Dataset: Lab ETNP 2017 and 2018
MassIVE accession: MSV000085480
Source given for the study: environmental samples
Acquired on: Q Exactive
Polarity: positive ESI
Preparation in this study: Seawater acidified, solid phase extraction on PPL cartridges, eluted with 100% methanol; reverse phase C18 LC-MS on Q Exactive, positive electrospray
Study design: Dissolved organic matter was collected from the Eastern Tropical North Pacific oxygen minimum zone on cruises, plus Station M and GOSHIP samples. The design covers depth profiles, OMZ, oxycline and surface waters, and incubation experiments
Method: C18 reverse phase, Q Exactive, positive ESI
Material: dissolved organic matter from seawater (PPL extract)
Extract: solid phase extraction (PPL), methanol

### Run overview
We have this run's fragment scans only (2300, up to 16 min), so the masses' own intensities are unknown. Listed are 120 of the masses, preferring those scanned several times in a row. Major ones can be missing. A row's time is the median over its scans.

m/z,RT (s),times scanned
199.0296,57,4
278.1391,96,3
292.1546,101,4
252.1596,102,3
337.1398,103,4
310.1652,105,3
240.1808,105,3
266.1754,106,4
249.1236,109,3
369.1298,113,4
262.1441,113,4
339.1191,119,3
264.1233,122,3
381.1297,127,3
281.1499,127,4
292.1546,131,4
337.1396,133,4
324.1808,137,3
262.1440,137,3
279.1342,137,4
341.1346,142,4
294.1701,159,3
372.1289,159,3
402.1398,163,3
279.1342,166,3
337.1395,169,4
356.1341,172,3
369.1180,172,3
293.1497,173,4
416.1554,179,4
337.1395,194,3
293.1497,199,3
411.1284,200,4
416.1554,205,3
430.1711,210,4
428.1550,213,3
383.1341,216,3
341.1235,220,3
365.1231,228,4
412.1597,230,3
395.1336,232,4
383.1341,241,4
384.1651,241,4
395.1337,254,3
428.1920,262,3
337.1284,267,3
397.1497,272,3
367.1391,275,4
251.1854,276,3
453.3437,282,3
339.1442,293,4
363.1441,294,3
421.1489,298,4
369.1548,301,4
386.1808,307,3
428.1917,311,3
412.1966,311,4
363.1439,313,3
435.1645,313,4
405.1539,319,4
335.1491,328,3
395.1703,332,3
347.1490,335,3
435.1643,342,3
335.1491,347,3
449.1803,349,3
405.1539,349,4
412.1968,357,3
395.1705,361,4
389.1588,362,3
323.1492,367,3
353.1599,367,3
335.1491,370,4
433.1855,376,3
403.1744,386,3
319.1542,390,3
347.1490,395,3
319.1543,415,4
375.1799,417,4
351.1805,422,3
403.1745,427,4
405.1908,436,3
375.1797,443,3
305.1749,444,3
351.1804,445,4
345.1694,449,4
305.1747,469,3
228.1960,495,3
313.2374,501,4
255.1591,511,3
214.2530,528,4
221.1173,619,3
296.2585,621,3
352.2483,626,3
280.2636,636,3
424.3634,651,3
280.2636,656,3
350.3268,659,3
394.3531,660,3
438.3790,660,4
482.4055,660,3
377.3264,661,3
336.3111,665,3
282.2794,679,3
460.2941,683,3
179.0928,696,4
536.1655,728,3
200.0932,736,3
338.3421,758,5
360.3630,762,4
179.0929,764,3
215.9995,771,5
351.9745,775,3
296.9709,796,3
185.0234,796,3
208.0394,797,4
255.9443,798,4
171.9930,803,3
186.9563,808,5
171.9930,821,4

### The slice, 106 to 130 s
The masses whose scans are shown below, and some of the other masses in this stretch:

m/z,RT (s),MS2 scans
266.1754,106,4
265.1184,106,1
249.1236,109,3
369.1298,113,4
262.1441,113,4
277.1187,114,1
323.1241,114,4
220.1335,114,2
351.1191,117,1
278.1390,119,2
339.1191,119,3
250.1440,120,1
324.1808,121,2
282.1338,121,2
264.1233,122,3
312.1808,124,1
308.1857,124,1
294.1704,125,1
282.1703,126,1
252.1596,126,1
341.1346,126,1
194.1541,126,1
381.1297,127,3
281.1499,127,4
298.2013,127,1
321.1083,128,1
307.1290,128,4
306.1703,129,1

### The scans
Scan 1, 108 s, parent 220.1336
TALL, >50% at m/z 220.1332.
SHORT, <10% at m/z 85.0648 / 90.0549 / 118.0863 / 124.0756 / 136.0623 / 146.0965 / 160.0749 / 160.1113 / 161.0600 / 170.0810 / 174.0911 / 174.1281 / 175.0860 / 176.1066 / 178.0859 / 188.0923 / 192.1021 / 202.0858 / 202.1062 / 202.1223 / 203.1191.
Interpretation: Composition C13H18NO2+; not identified further.
Annotated peaks: 85.0648 C5H9O+ | 90.0549 C3H8NO2+ | 118.0863 C5H12NO2+ | 124.0756 C7H10NO+ (C6H8O lost) | 146.0965 C10H12N+ (C3H6O2 lost) | 160.0749 C10H10NO+ (C3H8O lost) | 160.1113 C11H14N+ (C2H4O2 lost) | 161.0600 C10H9O2+ (C3H9N lost) | 174.0911 C11H12NO+ (C2H6O lost) | 174.1281 C12H16N+ (CH2O2 lost) | 176.1066 C11H14NO+ (C2H4O lost) | 178.0859 C10H12NO2+ (C3H6 lost) | 192.1021 C11H14NO2+ (C2H4 lost) | 202.1223 C13H16NO+ (H2O lost) | 220.1332 C13H18NO2+ precursor

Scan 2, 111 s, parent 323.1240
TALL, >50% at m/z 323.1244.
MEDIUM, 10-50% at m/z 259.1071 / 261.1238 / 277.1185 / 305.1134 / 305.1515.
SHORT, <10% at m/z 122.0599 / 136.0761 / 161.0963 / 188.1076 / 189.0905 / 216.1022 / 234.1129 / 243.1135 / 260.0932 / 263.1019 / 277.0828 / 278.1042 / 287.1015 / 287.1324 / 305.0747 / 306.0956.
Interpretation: Composition C15H19N2O6+; not identified further.
Annotated peaks: 122.0599 C7H8NO+ | 136.0761 C8H10NO+ | 161.0963 C11H13O+ | 188.1076 C12H14NO+ | 189.0905 C12H13O2+ | 216.1022 C13H14NO2+ | 234.1129 C13H16NO3+ (C2H3NO3 lost) | 243.1135 C14H15N2O2+ (CH4O4 lost) | 259.1071 C14H15N2O3+ (CH2O2 + H2O lost) | 261.1238 C14H17N2O3+ (CH2O3 lost) | 277.0828 C13H13N2O5+ (C2H6O lost) | 277.1185 C14H17N2O4+ (CH2O2 lost) | 305.1134 C15H17N2O5+ (H2O lost) | 323.1244 C15H19N2O6+ precursor

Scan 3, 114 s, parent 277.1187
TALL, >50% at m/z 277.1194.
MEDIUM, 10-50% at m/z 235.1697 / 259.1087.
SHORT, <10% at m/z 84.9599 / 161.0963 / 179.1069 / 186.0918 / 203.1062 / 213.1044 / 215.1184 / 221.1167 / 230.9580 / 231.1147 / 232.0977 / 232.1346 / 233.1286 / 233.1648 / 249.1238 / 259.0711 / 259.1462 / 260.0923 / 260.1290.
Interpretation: Composition C14H17N2O4+; not identified further. This scan alone may not settle the call.

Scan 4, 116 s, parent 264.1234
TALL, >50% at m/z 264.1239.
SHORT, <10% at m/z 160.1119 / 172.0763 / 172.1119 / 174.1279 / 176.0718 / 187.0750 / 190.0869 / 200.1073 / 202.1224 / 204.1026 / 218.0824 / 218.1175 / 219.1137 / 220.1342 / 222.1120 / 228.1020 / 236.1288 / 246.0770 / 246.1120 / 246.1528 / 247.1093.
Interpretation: Composition C14H18NO4+; not identified further.
Annotated peaks: 160.1119 C11H14N+ | 172.0763 C11H10NO+ (C3H8O3 lost) | 172.1119 C12H14N+ (C2H4O4 lost) | 174.1279 C12H16N+ (C2H2O4 lost) | 176.0718 C10H10NO2+ (C4H8O2 lost) | 187.0750 C12H11O2+ (C2H7NO2 lost) | 190.0869 C11H12NO2+ (C3H6O2 lost) | 200.1073 C13H14NO+ (CH2O2 + H2O lost) | 202.1224 C13H16NO+ (CH2O3 lost) | 204.1026 C12H14NO2+ (C2H4O2 lost) | 218.1175 C13H16NO2+ (CH2O2 lost) | 220.1342 C13H18NO2+ (CO2 lost) | 222.1120 C12H16NO3+ (C2H2O lost) | 228.1020 C14H14NO2+ (2 H2O lost) | 236.1288 C13H18NO3+ (CO lost) | 246.1120 C14H16NO3+ (H2O lost) | 264.1239 C14H18NO4+ precursor

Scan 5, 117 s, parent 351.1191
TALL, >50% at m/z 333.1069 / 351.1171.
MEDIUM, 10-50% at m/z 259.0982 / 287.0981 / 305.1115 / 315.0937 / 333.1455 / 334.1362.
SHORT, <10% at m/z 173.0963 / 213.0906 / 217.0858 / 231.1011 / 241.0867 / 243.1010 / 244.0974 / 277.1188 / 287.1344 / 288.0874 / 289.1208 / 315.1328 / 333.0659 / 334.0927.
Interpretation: Composition C16H19N2O7+; not identified further. This scan alone may not settle the call.

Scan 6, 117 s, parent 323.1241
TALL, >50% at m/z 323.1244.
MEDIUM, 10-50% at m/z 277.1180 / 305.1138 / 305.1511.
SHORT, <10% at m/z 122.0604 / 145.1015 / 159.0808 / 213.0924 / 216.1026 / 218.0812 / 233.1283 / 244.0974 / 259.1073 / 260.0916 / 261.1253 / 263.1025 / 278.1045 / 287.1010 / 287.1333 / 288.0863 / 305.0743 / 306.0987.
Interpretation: Composition C15H19N2O6+; not identified further.
Annotated peaks: 122.0604 C7H8NO+ | 145.1015 C11H13+ | 159.0808 C11H11O+ | 216.1026 C13H14NO2+ | 218.0812 C12H12NO3+ | 233.1283 C13H17N2O2+ (C2H2O4 lost) | 244.0974 C14H14NO3+ (CH5NO3 lost) | 259.1073 C14H15N2O3+ (CH2O2 + H2O lost) | 260.0916 C14H14NO4+ (CH5NO2 lost) | 263.1025 C13H15N2O4+ (C2H4O2 lost) | 277.1180 C14H17N2O4+ (CH2O2 lost) | 288.0863 C15H14NO5+ (H2O + NH3 lost) | 305.1138 C15H17N2O5+ (H2O lost) | 323.1244 C15H19N2O6+ precursor

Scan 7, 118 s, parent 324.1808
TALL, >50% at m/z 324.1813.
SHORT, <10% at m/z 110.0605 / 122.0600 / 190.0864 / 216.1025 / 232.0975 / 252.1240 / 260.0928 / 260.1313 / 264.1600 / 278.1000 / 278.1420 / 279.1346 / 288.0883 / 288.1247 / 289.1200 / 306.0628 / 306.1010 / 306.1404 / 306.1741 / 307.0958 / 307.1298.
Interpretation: Best ion formula, uncertain: C17H26NO5+. This scan alone may not settle the call.

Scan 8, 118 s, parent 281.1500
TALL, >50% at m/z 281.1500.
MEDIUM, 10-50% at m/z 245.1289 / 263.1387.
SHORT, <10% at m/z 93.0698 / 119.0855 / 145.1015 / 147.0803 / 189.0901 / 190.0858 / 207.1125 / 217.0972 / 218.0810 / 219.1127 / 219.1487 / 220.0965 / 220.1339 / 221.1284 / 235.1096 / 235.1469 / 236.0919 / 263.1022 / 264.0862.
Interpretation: Composition C14H21N2O4+; not identified further.
Annotated peaks: 190.0858 C11H12NO2+ (C3H9NO2 lost) | 207.1125 C11H15N2O2+ (C3H6O2 lost) | 217.0972 C12H13N2O2+ | 218.0810 C12H12NO3+ | 219.1127 C12H15N2O2+ (C2H6O2 lost) | 219.1487 C13H19N2O+ (CH2O3 lost) | 220.0965 C12H14NO3+ (C2H7NO lost) | 221.1284 C12H17N2O2+ (C2H4O2 lost) | 236.0919 C12H14NO4+ (C2H7N lost) | 245.1289 C14H17N2O2+ (2 H2O lost) | 263.1387 C14H19N2O3+ (H2O lost) | 281.1500 C14H21N2O4+ precursor
Possible structures for C14H20N2O4 [M+H]+ (probability): NCCCC(NC(Cc1ccccc1)C(=O)O)C(=O)O, p=15% | 2,5-bis(propylamino)terephthalic acid, CCCNc1cc(C(=O)O)c(NCCC)cc1C(=O)O, p=9% | other, p=76%

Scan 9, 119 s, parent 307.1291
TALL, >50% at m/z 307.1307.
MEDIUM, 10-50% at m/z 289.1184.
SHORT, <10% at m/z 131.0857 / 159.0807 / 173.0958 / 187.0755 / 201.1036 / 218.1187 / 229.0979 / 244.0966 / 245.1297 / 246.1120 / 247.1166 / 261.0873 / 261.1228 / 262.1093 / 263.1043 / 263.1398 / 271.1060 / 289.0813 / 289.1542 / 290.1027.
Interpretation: Composition C15H19N2O5+; not identified further.
Annotated peaks: 131.0857 C10H11+ | 159.0807 C11H11O+ | 173.0958 C12H13O+ | 187.0755 C12H11O2+ | 218.1187 C13H16NO2+ (C2H3NO3 lost) | 229.0979 C13H13N2O2+ (C2H6O3 lost) | 244.0966 C14H14NO3+ (CH5NO2 lost) | 246.1120 C14H16NO3+ (CH3NO2 lost) | 261.0873 C13H13N2O4+ (C2H6O lost) | 261.1228 C14H17N2O3+ (CH2O2 lost) | 263.1398 C14H19N2O3+ (CO2 lost) | 289.1184 C15H17N2O4+ (H2O lost) | 290.1027 C15H16NO5+ (NH3 lost) | 307.1307 C15H19N2O5+ precursor

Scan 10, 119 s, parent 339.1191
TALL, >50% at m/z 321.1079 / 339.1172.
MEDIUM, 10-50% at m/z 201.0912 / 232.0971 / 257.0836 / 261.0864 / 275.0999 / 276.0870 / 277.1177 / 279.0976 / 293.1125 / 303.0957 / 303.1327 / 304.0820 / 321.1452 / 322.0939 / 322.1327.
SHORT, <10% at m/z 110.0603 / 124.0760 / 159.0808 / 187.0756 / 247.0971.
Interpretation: Likely formula C15H18N2O7 ([M+H]+, ion C15H19N2O7+).
Annotated peaks: 110.0603 C6H8NO+ | 124.0760 C7H10NO+ | 159.0808 C11H11O+ | 187.0756 C12H11O2+ | 201.0912 C13H13O2+ | 232.0971 C13H14NO3+ | 247.0971 C14H15O4+ (CH4N2O3 lost) | 261.0864 C13H13N2O4+ (C2H6O3 lost) | 275.0999 C11H17NO7+• | 276.0870 C14H14NO5+ (CH5NO2 lost) | 277.1177 C14H17N2O4+ (CH2O3 lost) | 279.0976 C13H15N2O5+ (C2H4O2 lost) | 293.1125 C14H17N2O5+ (CH2O2 lost) | 304.0820 C15H14NO6+ (H2O + NH3 lost) | 321.1079 C15H17N2O6+ (H2O lost) | 339.1172 C15H19N2O7+ precursor

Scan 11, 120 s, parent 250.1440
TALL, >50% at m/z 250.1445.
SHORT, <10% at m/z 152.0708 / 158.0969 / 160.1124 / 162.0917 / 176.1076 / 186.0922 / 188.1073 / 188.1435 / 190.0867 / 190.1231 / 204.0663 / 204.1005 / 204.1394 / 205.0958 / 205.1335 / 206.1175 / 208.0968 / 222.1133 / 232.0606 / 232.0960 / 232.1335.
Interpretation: Composition C14H20NO3+; not identified further.
Annotated peaks: 152.0708 C8H10NO2+ (C6H10O lost) | 158.0969 C11H12N+ (C3H8O3 lost) | 160.1124 C11H14N+ (C3H6O3 lost) | 162.0917 C10H12NO+ (C4H8O2 lost) | 176.1076 C11H14NO+ (C3H6O2 lost) | 186.0922 C12H12NO+ | 188.1073 C12H14NO+ (C2H6O2 lost) | 188.1435 C13H18N+ (CH2O3 lost) | 190.0867 C11H12NO2+ (C3H8O lost) | 190.1231 C12H16NO+ (C2H4O2 lost) | 204.1394 C13H18NO+ (CH2O2 lost) | 206.1175 C12H16NO2+ (C2H4O lost) | 208.0968 C11H14NO3+ (C3H6 lost) | 222.1133 C12H16NO3+ (C2H4 lost) | 232.1335 C14H18NO2+ (H2O lost) | 250.1445 C14H20NO3+ precursor

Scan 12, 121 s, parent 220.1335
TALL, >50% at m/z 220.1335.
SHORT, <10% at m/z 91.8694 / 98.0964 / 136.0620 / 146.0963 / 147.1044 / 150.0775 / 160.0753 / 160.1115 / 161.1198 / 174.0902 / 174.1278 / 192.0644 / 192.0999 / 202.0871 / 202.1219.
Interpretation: Likely formula C13H17NO2 ([M+H]+, ion C13H18NO2+).
Annotated peaks: 98.0964 C6H12N+ | 146.0963 C10H12N+ (C3H6O2 lost) | 147.1044 C10H13N+• | 160.0753 C10H10NO+ (C3H8O lost) | 160.1115 C11H14N+ (C2H4O2 lost) | 161.1198 C11H15N+• | 174.1278 C12H16N+ (CH2O2 lost) | 202.1219 C13H16NO+ (H2O lost) | 220.1335 C13H18NO2+ precursor

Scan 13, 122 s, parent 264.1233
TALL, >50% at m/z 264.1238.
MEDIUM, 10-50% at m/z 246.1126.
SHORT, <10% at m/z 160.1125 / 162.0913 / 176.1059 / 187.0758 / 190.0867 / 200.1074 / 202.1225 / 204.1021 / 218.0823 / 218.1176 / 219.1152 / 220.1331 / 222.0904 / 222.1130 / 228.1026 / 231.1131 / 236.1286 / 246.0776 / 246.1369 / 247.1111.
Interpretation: Composition C14H18NO4+; not identified further.
Annotated peaks: 160.1125 C11H14N+ | 162.0913 C10H12NO+ | 187.0758 C12H11O2+ (C2H7NO2 lost) | 190.0867 C11H12NO2+ (C3H6O2 lost) | 200.1074 C13H14NO+ (CH2O2 + H2O lost) | 202.1225 C13H16NO+ (CH2O3 lost) | 204.1021 C12H14NO2+ (C2H4O2 lost) | 218.0823 C12H12NO3+ (C2H6O lost) | 218.1176 C13H16NO2+ (CH2O2 lost) | 220.1331 C13H18NO2+ (CO2 lost) | 222.1130 C12H16NO3+ (C2H2O lost) | 228.1026 C14H14NO2+ (2 H2O lost) | 236.1286 C13H18NO3+ (CO lost) | 246.1126 C14H16NO3+ (H2O lost) | 264.1238 C14H18NO4+ precursor

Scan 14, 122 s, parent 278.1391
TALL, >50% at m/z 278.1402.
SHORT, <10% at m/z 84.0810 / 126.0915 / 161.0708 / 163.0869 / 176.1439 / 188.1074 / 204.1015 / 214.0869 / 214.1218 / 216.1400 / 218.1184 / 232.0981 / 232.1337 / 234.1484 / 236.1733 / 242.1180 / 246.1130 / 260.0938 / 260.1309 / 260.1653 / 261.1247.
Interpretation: Likely formula C15H19NO4 ([M+H]+, ion C15H20NO4+).
Annotated peaks: 84.0810 C5H10N+ | 126.0915 C7H12NO+ | 176.1439 C12H18N+ | 188.1074 C12H14NO+ (C3H6O3 lost) | 204.1015 C12H14NO2+ (C3H6O2 lost) | 214.0869 C13H12NO2+ | 218.1184 C13H16NO2+ (C2H4O2 lost) | 232.1337 C14H18NO2+ (CH2O2 lost) | 234.1484 C14H20NO2+ (CO2 lost) | 242.1180 C15H16NO2+ (2 H2O lost) | 246.1130 C14H16NO3+ (CH4O lost) | 278.1402 C15H20NO4+ precursor

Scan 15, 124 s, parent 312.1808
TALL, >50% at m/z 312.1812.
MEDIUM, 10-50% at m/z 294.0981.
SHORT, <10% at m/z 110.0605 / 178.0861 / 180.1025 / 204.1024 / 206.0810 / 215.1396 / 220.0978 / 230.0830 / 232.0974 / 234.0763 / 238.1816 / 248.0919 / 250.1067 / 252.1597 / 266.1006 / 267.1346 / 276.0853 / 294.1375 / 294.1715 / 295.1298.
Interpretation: Composition C16H26NO5+; not identified further. This ion alone may not settle the call.

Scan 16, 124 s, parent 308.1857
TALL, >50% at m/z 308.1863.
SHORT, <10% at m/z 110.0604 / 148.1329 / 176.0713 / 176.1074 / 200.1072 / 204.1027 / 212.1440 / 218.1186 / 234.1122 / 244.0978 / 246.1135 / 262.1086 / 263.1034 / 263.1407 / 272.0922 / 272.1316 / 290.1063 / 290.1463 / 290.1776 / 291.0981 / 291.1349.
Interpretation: Best ion formula, uncertain: C17H26NO4+.

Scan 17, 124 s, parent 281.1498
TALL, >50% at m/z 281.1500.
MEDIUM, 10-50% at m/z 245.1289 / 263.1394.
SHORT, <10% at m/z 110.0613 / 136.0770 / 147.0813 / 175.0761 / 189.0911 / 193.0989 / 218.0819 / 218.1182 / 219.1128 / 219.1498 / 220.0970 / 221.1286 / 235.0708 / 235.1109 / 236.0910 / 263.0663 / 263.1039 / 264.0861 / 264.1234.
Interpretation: Composition C14H21N2O4+; not identified further.
Annotated peaks: 245.1289 C14H17N2O2+ (2 H2O lost) | 263.1394 C14H19N2O3+ (H2O lost) | 264.1234 C14H18NO4+ (NH3 lost) | 281.1500 C14H21N2O4+ precursor
Possible structures for C14H20N2O4 [M+H]+ (probability): NCCCC(NC(Cc1ccccc1)C(=O)O)C(=O)O, p=16% | 2,5-bis(propylamino)terephthalic acid, CCCNc1cc(C(=O)O)c(NCCC)cc1C(=O)O, p=9% | other, p=75%

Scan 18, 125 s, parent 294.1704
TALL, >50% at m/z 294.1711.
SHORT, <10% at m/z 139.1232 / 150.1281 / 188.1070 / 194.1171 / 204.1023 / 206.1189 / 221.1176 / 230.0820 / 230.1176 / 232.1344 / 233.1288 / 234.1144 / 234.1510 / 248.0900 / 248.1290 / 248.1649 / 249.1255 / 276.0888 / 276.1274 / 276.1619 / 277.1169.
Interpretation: Best ion formula, uncertain: C16H24NO4+.

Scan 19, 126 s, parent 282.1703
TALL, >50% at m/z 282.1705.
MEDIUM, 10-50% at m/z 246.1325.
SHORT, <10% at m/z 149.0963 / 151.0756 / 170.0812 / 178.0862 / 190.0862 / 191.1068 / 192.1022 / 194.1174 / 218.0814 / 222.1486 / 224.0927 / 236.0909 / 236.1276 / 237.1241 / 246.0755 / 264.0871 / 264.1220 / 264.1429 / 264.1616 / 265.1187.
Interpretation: Likely formula C15H23NO4 ([M+H]+, ion C15H24NO4+).
Annotated peaks: 149.0963 C10H13O+ | 151.0756 C9H11O2+ | 170.0812 C8H12NO3+ | 178.0862 C10H12NO2+ | 191.1068 C12H15O2+ (C3H9NO2 lost) | 192.1022 C11H14NO2+ (C4H10O2 lost) | 194.1174 C11H16NO2+ (C4H8O2 lost) | 222.1486 C13H20NO2+ (C2H4O2 lost) | 224.0927 C11H14NO4+ (C4H10 lost) | 236.1276 C13H18NO3+ (C2H6O lost) | 282.1705 C15H24NO4+ precursor

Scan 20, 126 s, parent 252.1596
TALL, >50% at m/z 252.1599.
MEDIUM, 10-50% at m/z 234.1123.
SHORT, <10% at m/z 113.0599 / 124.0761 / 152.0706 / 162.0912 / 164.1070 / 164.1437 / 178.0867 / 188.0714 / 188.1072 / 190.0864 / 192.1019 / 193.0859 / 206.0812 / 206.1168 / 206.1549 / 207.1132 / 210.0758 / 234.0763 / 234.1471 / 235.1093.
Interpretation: Best ion formula, uncertain: C14H22NO3+.

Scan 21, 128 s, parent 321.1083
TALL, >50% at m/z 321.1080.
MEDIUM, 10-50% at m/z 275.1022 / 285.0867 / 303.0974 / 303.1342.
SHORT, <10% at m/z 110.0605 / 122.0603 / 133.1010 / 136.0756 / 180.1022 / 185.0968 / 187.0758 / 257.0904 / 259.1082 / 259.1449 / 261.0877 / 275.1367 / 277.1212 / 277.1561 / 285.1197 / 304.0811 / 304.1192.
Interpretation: Likely formula C15H16N2O6 ([M+H]+, ion C15H17N2O6+).
Annotated peaks: 110.0605 C6H8NO+ | 122.0603 C7H8NO+ | 133.1010 C10H13+ | 136.0756 C8H10NO+ | 180.1022 C10H14NO2+ | 185.0968 C13H13O+ | 187.0758 C12H11O2+ | 257.0904 C11H15NO6+• | 259.1082 C14H15N2O3+ (CH2O3 lost) | 261.0877 C13H13N2O4+ (C2H4O2 lost) | 275.1022 C14H15N2O4+ (CH2O2 lost) | 285.0867 C15H13N2O4+ (2 H2O lost) | 303.0974 C15H15N2O5+ (H2O lost) | 304.0811 C15H14NO6+ (NH3 lost) | 321.1080 C15H17N2O6+ precursor
Possible structures for C15H16N2O6 [M+H]+ (probability): COc1c2n(cc(C(=O)O)c1=O)CC1OC3CCC(C3)N1C2=O, p=14% | other, p=86%

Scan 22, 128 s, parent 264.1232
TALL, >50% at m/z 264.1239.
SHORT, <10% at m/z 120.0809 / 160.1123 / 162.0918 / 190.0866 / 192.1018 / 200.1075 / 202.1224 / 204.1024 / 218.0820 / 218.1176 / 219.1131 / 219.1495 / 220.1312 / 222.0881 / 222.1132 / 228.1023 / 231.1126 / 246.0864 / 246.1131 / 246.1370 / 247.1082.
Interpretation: Likely formula C14H17NO4 ([M+H]+, ion C14H18NO4+).
Annotated peaks: 120.0809 C8H10N+ | 160.1123 C11H14N+ | 162.0918 C10H12NO+ | 190.0866 C11H12NO2+ (C3H6O2 lost) | 192.1018 C11H14NO2+ (C3H4O2 lost) | 200.1075 C13H14NO+ (CH2O2 + H2O lost) | 202.1224 C13H16NO+ (CH2O3 lost) | 204.1024 C12H14NO2+ (C2H4O2 lost) | 218.0820 C12H12NO3+ (C2H6O lost) | 218.1176 C13H16NO2+ (CH2O2 lost) | 222.0881 C12H14O4+• | 222.1132 C12H16NO3+ (C2H2O lost) | 228.1023 C14H14NO2+ (2 H2O lost) | 246.1131 C14H16NO3+ (H2O lost) | 264.1239 C14H18NO4+ precursor

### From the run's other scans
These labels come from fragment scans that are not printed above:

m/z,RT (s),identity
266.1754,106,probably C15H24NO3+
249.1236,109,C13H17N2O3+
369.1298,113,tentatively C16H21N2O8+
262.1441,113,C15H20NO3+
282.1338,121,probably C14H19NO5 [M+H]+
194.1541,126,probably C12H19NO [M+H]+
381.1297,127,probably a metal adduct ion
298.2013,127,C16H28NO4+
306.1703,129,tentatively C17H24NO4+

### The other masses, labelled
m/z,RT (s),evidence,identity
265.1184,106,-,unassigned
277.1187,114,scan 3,probably C14H17N2O4+
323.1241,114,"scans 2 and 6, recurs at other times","C15H19N2O6+ (perhaps background, or a peak's tail)"
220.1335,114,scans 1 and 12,probably C13H17NO2 [M+H]+
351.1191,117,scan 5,probably C16H19N2O7+
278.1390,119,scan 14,probably C15H19NO4 [M+H]+
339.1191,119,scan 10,probably C15H18N2O7 [M+H]+
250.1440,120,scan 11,C14H20NO3+
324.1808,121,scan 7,tentatively C17H26NO5+
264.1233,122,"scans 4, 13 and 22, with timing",probably [M+H-H2O]+ of the molecule that gives 282.1338 (C14H19NO5)
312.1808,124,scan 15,probably C16H26NO5+
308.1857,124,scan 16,tentatively C17H26NO4+
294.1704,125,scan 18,tentatively C16H24NO4+
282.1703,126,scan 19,probably C15H23NO4 [M+H]+
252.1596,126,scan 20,tentatively C14H22NO3+
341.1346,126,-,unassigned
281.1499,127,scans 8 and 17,C14H21N2O4+
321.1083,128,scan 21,probably C15H16N2O6 [M+H]+
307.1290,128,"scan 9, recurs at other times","C15H19N2O5+ (perhaps background, or a peak's tail)"

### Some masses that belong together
- At 121 s, 2 masses probably come from one molecule, C14H19NO5: 282.1338 [M+H]+ and 264.1233 [M+H-H2O]+.